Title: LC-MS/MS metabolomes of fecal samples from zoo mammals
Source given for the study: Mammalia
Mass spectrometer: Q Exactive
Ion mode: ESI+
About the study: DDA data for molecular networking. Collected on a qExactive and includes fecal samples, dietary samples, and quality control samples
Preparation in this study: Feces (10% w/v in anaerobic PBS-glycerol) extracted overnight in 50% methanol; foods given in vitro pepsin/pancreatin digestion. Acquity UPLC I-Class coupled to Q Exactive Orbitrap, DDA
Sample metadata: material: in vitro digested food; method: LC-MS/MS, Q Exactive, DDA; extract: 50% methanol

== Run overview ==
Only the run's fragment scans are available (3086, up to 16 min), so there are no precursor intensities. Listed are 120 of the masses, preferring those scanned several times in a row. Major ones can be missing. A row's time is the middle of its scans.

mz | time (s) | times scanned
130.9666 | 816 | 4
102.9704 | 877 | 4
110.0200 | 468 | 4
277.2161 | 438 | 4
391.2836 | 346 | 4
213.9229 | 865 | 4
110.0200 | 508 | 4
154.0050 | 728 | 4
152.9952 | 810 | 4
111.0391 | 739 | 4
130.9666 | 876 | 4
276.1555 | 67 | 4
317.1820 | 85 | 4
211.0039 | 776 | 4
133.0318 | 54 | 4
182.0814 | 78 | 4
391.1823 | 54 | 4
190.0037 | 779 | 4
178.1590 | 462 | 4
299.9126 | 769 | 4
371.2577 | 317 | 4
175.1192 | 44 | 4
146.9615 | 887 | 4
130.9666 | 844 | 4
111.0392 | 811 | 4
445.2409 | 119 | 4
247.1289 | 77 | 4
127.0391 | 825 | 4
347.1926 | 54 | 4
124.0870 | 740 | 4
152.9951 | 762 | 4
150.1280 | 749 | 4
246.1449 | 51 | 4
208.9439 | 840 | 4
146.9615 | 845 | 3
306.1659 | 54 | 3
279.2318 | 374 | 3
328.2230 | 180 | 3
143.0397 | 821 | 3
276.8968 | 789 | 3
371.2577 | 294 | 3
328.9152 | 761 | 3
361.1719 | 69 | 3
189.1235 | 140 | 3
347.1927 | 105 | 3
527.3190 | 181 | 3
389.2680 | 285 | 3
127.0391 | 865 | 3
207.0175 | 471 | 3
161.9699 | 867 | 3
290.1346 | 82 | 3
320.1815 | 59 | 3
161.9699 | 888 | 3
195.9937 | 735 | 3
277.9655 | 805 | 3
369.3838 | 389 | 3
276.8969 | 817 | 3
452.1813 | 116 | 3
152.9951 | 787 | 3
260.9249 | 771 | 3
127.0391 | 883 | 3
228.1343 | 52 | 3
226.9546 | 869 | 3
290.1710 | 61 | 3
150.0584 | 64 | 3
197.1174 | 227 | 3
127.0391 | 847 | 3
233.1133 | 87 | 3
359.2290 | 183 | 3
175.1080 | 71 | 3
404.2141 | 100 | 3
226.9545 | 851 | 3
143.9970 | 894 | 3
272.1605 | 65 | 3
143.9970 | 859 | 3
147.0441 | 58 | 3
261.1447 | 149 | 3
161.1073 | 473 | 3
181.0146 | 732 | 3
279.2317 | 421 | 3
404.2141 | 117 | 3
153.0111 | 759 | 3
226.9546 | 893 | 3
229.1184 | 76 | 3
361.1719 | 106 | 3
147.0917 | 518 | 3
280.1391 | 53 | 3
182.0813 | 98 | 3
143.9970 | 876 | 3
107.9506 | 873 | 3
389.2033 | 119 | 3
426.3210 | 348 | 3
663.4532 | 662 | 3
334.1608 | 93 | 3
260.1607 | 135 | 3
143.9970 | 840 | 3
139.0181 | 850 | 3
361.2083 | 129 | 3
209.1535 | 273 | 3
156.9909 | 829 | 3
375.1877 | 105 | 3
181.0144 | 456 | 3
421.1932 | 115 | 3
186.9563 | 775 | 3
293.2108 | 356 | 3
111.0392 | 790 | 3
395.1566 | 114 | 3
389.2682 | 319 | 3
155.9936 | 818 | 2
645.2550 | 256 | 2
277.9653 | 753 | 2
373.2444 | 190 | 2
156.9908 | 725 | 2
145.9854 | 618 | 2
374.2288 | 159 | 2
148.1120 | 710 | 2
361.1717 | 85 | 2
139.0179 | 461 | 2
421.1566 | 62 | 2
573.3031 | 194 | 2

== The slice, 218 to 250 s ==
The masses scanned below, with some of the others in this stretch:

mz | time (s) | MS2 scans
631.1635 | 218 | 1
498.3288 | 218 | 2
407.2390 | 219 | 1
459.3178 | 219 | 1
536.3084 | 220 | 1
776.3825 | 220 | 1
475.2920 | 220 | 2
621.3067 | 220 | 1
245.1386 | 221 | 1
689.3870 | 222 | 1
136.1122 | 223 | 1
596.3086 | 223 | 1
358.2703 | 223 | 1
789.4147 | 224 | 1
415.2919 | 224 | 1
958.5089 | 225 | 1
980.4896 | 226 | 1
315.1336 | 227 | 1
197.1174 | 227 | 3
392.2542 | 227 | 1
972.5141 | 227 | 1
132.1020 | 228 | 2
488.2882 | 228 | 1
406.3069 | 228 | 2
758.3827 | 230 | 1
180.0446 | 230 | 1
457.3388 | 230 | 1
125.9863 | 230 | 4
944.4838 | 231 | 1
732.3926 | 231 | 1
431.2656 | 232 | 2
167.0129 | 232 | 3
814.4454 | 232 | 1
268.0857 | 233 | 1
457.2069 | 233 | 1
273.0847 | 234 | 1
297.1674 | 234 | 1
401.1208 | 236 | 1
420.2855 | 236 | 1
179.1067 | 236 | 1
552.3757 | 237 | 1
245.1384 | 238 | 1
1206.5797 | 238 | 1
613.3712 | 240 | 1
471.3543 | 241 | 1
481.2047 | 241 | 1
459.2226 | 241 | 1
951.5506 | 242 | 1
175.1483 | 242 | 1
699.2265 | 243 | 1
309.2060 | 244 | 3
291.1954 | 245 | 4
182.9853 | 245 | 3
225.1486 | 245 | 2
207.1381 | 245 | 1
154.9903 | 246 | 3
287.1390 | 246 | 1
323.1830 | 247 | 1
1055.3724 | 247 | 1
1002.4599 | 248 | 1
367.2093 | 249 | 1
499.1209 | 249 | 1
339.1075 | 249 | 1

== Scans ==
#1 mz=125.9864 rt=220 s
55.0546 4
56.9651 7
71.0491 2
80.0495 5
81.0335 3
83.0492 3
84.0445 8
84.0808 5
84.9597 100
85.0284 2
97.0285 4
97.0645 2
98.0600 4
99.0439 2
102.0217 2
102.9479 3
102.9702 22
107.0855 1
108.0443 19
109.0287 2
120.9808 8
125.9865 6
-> Probably not a sample metabolite as such: calcium adduct ion, CaC3H4NO2+. Confidence 0.65.

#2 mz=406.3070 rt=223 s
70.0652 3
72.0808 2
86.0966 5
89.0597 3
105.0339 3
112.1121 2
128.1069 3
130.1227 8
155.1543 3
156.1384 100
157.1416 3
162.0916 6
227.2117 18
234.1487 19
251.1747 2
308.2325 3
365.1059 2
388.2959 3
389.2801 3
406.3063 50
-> Ion formula probably C23H40N3O3+. Confidence 0.78.
Annotated peaks:
- 86.0966: C5H12N+
- 130.1227: C7H16NO+
- 156.1384: C9H18NO+
- 162.0916: C10H12NO+
- 227.2117: C13H27N2O+
- 234.1487: C14H20NO2+
- 406.3063: precursor

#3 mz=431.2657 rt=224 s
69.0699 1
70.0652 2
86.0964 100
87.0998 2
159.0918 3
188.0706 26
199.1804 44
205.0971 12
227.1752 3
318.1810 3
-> C23H35N4O4+; most likely C23H34N4O4 as [M+H]+. No structure assigned. Confidence 1.00.
Possible structures for C23H34N4O4 [M+H]+ (probability):
- CC(C)CC(N)C(=O)NC(CC(C)C)C(=O)NC(Cc1c[nH]c2ccccc12)C(=O)O 0.17
- CCC(C)C(N)C(=O)NC(CC(C)C)C(=O)NC(Cc1c[nH]c2ccccc12)C(=O)O 0.12
- CCC(C)C(NC(=O)C(N)CC(C)C)C(=O)NC(Cc1c[nH]c2ccccc12)C(=O)O 0.10
- CCC(C)C(N)C(=O)NC(C(=O)NC(Cc1c[nH]c2ccccc12)C(=O)O)C(C)CC 0.08
- other 0.53
Annotated peaks:
- 86.0964: C5H12N+
- 188.0706: C11H10NO2+
- 199.1804: C11H23N2O+
- 205.0971: C11H13N2O2+

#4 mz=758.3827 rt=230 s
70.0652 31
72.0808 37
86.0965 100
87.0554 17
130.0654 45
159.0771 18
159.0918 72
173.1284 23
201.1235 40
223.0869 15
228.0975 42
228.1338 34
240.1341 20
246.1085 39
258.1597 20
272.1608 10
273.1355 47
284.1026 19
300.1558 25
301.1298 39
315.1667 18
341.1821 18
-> C35H52N9O10+; most likely C35H51N9O10 as [M+H]+. No structure assigned. Confidence 0.91.
Annotated peaks:
- 70.0652: C4H8N+
- 72.0808: C4H10N+
- 86.0965: C5H12N+
- 87.0554: C3H7N2O+
- 130.0654: C9H8N+
- 159.0771: C6H11N2O3+
- 159.0918: C10H11N2+
- 173.1284: C8H17N2O2+
- 201.1235: C9H17N2O3+
- 223.0869: C14H11N2O+
- 228.0975: C9H14N3O4+
- 228.1338: C10H18N3O3+
- 240.1341: C11H18N3O3+
- 246.1085: C9H16N3O5+
- 258.1597: C15H20N3O+
- 272.1608: C12H22N3O4+
- 273.1355: C14H17N4O2+
- 284.1026: C15H14N3O3+
- 301.1298: C15H17N4O3+

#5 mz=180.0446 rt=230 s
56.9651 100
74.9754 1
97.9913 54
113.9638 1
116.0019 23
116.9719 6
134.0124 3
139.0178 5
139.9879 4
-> Probably not a sample metabolite as such: calcium adduct ion, CaC6H10N3O+. Confidence 0.94.

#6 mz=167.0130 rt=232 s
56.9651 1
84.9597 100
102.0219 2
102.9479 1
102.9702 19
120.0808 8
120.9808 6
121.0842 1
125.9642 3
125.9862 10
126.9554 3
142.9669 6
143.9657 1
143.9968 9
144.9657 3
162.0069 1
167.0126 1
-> Likely inorganic or metal-containing ion. Confidence 0.80.

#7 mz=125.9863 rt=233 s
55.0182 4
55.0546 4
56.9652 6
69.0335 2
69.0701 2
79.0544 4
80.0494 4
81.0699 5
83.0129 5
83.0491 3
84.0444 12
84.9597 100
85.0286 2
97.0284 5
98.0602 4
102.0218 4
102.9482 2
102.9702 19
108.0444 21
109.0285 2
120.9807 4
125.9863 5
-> Probably not a sample metabolite as such: calcium adduct ion, CaC3H4NO2+. Confidence 0.65.

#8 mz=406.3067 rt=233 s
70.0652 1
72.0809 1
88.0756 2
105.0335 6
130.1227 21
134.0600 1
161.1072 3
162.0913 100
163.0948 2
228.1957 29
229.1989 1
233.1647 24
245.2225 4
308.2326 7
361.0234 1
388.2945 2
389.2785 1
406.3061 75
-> Ion formula probably C23H40N3O3+. Confidence 0.58.
Annotated peaks:
- 105.0335: C7H5O+
- 130.1227: C7H16NO+
- 162.0913: C10H12NO+
- 228.1957: C13H26NO2+
- 233.1647: C14H21N2O+
- 308.2326: C17H30N3O2+ (loss of C6H10O)
- 406.3061: precursor

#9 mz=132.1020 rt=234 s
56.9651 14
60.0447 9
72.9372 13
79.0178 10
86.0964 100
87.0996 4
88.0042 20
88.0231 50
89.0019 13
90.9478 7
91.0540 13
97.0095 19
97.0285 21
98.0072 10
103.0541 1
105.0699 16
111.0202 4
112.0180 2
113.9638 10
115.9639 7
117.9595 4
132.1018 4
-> C6H14NO2+; most likely C6H13NO2 as [M+H]+. No structure assigned. Some main peaks are unassigned, so the spectrum may be mixed.

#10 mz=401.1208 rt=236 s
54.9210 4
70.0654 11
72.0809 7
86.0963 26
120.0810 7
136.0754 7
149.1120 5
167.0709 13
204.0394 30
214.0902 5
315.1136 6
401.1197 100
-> Small ions: 136.0754 C8H10NO+, 120.0810 C8H10N+, 86.0963 C5H12N+, 72.0809 C4H10N+, 70.0654 C4H8N+. Often a marker: 136.0754 (tyrosine immonium), 120.0810 (phenylalanine immonium), 86.0963 (leucine or isoleucine immonium); isomers are possible.

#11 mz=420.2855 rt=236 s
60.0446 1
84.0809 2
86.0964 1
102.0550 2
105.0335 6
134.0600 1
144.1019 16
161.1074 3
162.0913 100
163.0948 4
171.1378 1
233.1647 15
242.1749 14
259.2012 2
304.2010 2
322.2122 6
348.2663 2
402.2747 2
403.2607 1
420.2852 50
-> C23H38N3O4+; most likely C23H37N3O4 as [M+H]+. No structure assigned. Confidence 0.99.
Annotated peaks:
- 105.0335: C7H5O+
- 144.1019: C7H14NO2+
- 162.0913: C10H12NO+
- 233.1647: C14H21N2O+
- 242.1749: C13H24NO3+
- 322.2122: C17H28N3O3+ (loss of C6H10O)
- 420.2852: precursor

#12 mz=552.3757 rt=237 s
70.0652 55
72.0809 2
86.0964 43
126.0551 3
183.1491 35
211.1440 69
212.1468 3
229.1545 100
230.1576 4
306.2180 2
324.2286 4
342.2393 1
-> C28H50N5O6+; most likely C28H49N5O6 as [M+H]+. No structure assigned. Confidence 0.97.
Possible structures for C28H49N5O6 [M+H]+ (probability):
- CC(C)CC(N)C(=O)N1CCCC1C(=O)NC(CC(C)C)C(=O)N1CCCC1C(=O)NC(CC(C)C)C(=O)O 0.33
- CCC(C)C(N)C(=O)N1CCCC1C(=O)NC(C(=O)N1CCCC1C(=O)NC(C(=O)O)C(C)CC)C(C)CC (in silico) 0.10
- other 0.57
Annotated peaks:
- 70.0652: C4H8N+
- 86.0964: C5H12N+
- 183.1491: C10H19N2O+
- 211.1440: C11H19N2O2+
- 229.1545: C11H21N2O3+
- 324.2286: C17H30N3O3+

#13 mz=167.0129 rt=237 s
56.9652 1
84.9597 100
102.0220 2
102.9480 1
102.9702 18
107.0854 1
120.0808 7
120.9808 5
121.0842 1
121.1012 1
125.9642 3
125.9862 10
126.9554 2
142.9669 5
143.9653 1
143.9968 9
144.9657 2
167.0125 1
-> Likely inorganic or metal-containing ion. Confidence 0.80.

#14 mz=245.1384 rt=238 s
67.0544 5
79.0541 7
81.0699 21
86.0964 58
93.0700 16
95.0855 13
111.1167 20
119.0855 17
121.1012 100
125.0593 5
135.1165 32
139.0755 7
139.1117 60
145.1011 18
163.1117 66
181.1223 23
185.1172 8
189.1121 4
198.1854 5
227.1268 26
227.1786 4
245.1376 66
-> Neutral losses: H2O to 227.1268, CH2O2 + H2O to 181.1223. Small ions: 139.1117 C9H15O+, 139.0755 C8H11O2+, 135.1165 C10H15+, 125.0593 C7H9O2+, 121.1012 C9H13+, 111.1167 C8H15+, 95.0855 C7H11+, 93.0700 C7H9+, 86.0964 C5H12N+, 81.0699 C6H9+, 79.0541 C6H7+. Often a marker: 86.0964 (leucine or isoleucine immonium); isomers are possible.

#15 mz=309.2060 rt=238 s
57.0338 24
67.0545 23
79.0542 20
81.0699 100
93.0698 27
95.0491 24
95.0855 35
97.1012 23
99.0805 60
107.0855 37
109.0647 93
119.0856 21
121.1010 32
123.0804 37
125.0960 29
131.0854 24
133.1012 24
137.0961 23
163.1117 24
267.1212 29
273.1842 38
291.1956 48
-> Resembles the [M+H-H2O]+ spectrum of FA 18:3;O2 (m/z 293.2111); the precursor differs by +O. Ion formula C18H29O4+. The scaffold is a hypothesis.
Annotated peaks:
- 57.0338: C3H5O+
- 67.0545: C5H7+
- 79.0542: C6H7+
- 81.0699: C6H9+
- 93.0698: C7H9+
- 95.0491: C6H7O+
- 95.0855: C7H11+
- 97.1012: C7H13+
- 99.0805: C6H11O+
- 107.0855: C8H11+
- 109.0647: C7H9O+
- 119.0856: C9H11+
- 121.1010: C9H13+
- 123.0804: C8H11O+
- 125.0960: C8H13O+
- 131.0854: C10H11+
- 133.1012: C10H13+
- 137.0961: C9H13O+
- 163.1117: C11H15O+
- 291.1956: C18H27O3+ (loss of H2O)

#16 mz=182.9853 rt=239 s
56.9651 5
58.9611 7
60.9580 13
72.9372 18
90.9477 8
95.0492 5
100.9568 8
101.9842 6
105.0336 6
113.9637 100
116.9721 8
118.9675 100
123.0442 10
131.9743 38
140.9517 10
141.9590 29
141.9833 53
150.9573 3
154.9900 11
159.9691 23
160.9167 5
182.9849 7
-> Likely inorganic or metal-containing ion. Confidence 0.80.

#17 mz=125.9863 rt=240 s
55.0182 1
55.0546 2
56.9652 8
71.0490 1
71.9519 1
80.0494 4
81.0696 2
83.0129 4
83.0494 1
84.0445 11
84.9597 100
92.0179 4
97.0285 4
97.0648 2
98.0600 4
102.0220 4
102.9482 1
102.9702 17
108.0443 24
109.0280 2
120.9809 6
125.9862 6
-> Probably not a sample metabolite as such: calcium adduct ion, CaC3H4NO2+. Confidence 0.65.

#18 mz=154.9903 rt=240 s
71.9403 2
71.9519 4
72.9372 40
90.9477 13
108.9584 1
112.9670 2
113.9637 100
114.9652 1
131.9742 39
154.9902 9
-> Likely inorganic or metal-containing ion. Confidence 0.80.

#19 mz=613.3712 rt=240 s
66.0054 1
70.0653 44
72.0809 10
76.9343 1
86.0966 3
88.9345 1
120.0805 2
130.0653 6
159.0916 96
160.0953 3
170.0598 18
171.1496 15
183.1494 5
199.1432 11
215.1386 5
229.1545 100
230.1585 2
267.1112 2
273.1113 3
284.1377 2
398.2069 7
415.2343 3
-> C32H49N6O6+; most likely C32H48N6O6 as [M+H]+. No structure assigned. Confidence 0.98.
Possible structures for C32H48N6O6 [M+H]+ (probability):
- CC(C)CC(NC(=O)C1CCCN1C(=O)C(Cc1c[nH]c2ccccc12)NC(=O)C(NC(=O)C(N)C(C)C)C(C)C)C(=O)O (in silico) 0.07
- CCC(C)C(NC(=O)C1CCCN1C(=O)C(Cc1c[nH]c2ccccc12)NC(=O)C(NC(=O)C(N)C(C)C)C(C)C)C(=O)O (in silico) 0.06
- other 0.87
Annotated peaks:
- 70.0653: C4H8N+
- 72.0809: C4H10N+
- 130.0653: C9H8N+
- 159.0916: C10H11N2+
- 170.0598: C11H8NO+
- 171.1496: C9H19N2O+
- 183.1494: C10H19N2O+
- 199.1432: C10H19N2O2+
- 215.1386: C10H19N2O3+
- 229.1545: C11H21N2O3+
- 398.2069: C22H28N3O4+

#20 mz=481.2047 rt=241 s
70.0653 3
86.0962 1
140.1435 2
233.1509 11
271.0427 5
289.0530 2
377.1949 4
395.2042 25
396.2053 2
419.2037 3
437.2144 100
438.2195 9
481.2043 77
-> C22H34NaO10+; most likely C22H34O10 as [M+Na]+. No structure assigned. Confidence 0.95.
Annotated peaks:
- 233.1509: C13H22NaO2+
- 271.0427: C9H12NaO8+
- 377.1949: C21H29O6+
- 395.2042: C19H32NaO7+ (loss of C3H2O3)
- 437.2144: C21H34NaO8+ (loss of CO2)
- 481.2043: precursor

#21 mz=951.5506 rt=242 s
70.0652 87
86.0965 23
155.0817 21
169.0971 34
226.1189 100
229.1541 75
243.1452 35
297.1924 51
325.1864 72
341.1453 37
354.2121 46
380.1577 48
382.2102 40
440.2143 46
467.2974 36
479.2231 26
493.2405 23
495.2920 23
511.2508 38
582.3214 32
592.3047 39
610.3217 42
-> Small ions: 169.0971 C8H13N2O2+, 155.0817 C7H11N2O2+, 86.0965 C5H12N+, 70.0652 C4H8N+. Often a marker: 86.0965 (leucine or isoleucine immonium), 70.0652 (proline immonium); isomers are possible.

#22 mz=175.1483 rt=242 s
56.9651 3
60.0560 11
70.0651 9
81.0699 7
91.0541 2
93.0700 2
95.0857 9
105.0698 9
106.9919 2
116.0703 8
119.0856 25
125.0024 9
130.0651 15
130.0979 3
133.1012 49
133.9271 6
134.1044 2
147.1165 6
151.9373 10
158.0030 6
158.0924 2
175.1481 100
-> Neutral losses: C2H4 to 147.1165, C3H6 to 133.1012, C4H8 to 119.0856. Small ions: 147.1165 C11H15+, 133.1012 C10H13+, 119.0856 C9H11+, 105.0698 C8H9+, 95.0857 C7H11+, 81.0699 C6H9+.

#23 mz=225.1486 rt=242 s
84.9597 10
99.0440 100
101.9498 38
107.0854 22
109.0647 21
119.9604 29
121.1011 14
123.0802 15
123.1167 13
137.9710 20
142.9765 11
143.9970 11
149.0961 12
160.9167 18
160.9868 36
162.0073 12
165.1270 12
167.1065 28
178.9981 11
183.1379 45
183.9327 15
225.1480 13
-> Ion formula probably C13H21O3+. Confidence 0.68.
Annotated peaks:
- 99.0440: C5H7O2+
- 107.0854: C8H11+
- 109.0647: C7H9O+
- 121.1011: C9H13+
- 123.0802: C8H11O+
- 123.1167: C9H15+
- 149.0961: C10H13O+ (loss of C3H8O2)
- 165.1270: C11H17O+ (loss of C2H4O2)
- 167.1065: C10H15O2+ (loss of C3H6O)
- 183.1379: C11H19O2+ (loss of C2H2O)
- 225.1480: precursor

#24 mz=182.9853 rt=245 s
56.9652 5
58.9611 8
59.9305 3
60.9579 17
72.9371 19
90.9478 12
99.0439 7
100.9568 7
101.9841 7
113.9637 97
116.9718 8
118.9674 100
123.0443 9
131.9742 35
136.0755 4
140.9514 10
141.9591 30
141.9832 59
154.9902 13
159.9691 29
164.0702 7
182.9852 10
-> Likely inorganic or metal-containing ion. Confidence 0.80.

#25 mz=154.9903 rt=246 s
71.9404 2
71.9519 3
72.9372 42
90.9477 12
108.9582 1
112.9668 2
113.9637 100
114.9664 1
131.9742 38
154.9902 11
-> Likely inorganic or metal-containing ion. Confidence 0.80.

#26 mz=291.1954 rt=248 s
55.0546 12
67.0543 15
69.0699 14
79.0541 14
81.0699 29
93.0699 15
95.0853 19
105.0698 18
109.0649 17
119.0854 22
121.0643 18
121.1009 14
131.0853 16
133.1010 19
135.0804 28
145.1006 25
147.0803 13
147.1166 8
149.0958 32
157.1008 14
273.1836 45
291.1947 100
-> Ion formula C18H27O3+; adduct and structure open. Confidence 1.00.
Annotated peaks:
- 55.0546: C4H7+
- 67.0543: C5H7+
- 69.0699: C5H9+
- 79.0541: C6H7+
- 81.0699: C6H9+
- 93.0699: C7H9+
- 95.0853: C7H11+
- 105.0698: C8H9+
- 109.0649: C7H9O+
- 119.0854: C9H11+
- 121.0643: C8H9O+
- 121.1009: C9H13+
- 131.0853: C10H11+
- 133.1010: C10H13+
- 135.0804: C9H11O+
- 145.1006: C11H13+
- 147.0803: C10H11O+
- 147.1166: C11H15+
- 149.0958: C10H13O+
- 157.1008: C12H13+
- 291.1947: precursor

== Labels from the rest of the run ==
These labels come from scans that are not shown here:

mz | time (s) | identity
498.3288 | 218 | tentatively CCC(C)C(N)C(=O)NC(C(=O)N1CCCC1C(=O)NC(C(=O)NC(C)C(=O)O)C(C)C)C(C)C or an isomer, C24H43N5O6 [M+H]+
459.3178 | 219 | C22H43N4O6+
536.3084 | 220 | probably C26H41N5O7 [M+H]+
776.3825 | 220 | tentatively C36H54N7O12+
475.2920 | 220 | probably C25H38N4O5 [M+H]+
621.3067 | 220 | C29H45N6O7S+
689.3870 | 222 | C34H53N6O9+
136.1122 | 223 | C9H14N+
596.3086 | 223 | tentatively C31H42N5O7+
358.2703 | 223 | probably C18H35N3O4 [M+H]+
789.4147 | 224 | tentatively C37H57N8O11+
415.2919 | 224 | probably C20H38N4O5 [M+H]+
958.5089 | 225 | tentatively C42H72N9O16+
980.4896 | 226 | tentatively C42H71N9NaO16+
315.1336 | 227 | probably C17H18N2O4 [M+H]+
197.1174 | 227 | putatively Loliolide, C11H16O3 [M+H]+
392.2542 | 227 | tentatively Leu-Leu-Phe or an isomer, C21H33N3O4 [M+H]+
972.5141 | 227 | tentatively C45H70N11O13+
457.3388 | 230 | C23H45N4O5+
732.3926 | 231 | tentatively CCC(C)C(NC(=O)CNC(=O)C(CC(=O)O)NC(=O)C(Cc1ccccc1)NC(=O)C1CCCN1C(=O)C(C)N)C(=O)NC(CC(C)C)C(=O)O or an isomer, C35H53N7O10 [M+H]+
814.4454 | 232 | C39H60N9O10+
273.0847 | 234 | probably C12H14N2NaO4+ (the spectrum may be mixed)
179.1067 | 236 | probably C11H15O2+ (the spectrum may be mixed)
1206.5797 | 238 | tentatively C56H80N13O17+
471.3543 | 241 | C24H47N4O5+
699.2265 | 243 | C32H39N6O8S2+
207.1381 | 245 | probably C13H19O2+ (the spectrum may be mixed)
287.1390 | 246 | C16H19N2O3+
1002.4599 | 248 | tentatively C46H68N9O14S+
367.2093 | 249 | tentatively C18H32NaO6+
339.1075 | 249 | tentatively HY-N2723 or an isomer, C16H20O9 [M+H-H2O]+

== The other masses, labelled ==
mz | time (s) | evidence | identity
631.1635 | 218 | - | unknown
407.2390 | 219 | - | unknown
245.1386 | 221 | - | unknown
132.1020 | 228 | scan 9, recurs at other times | probably C6H13NO2 [M+H]+ (the spectrum may be mixed) (perhaps background, or a peak's tail)
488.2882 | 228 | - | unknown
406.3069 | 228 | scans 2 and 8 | tentatively C23H40N3O3+
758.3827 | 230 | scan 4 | probably C35H51N9O10 [M+H]+
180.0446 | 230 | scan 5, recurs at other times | probably a calcium adduct ion (perhaps background, or a peak's tail)
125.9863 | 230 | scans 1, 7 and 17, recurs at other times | probably a calcium adduct ion (perhaps background, or a peak's tail)
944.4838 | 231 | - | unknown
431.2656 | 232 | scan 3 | probably C23H34N4O4 [M+H]+
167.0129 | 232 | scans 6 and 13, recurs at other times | probably an inorganic or metal-containing ion (perhaps background, or a peak's tail)
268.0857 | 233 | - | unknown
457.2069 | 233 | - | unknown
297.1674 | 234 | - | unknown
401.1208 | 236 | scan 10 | unknown
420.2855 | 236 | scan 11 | probably C23H37N3O4 [M+H]+
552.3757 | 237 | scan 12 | probably C28H49N5O6 [M+H]+
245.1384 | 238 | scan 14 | unknown
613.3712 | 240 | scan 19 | probably C32H48N6O6 [M+H]+
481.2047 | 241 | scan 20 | probably C22H34O10 [M+Na]+
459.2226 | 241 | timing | probably [M+H]+ of the molecule that gives 481.2047 (C22H34O10)
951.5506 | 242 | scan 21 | unknown
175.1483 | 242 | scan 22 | unknown
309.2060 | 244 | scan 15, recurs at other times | C18H29O4+ (perhaps background, or a peak's tail)
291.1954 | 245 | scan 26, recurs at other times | C18H27O3+ (perhaps background, or a peak's tail)
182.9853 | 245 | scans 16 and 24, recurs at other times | probably an inorganic or metal-containing ion (perhaps background, or a peak's tail)
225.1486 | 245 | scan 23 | tentatively C13H21O3+
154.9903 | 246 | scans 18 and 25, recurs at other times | probably an inorganic or metal-containing ion (perhaps background, or a peak's tail)
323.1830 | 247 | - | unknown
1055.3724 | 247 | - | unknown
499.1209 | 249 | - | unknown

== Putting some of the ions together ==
- At 241 s, 2 masses probably come from one molecule, C22H34O10: 481.2047 [M+Na]+ and 459.2226 [M+H]+.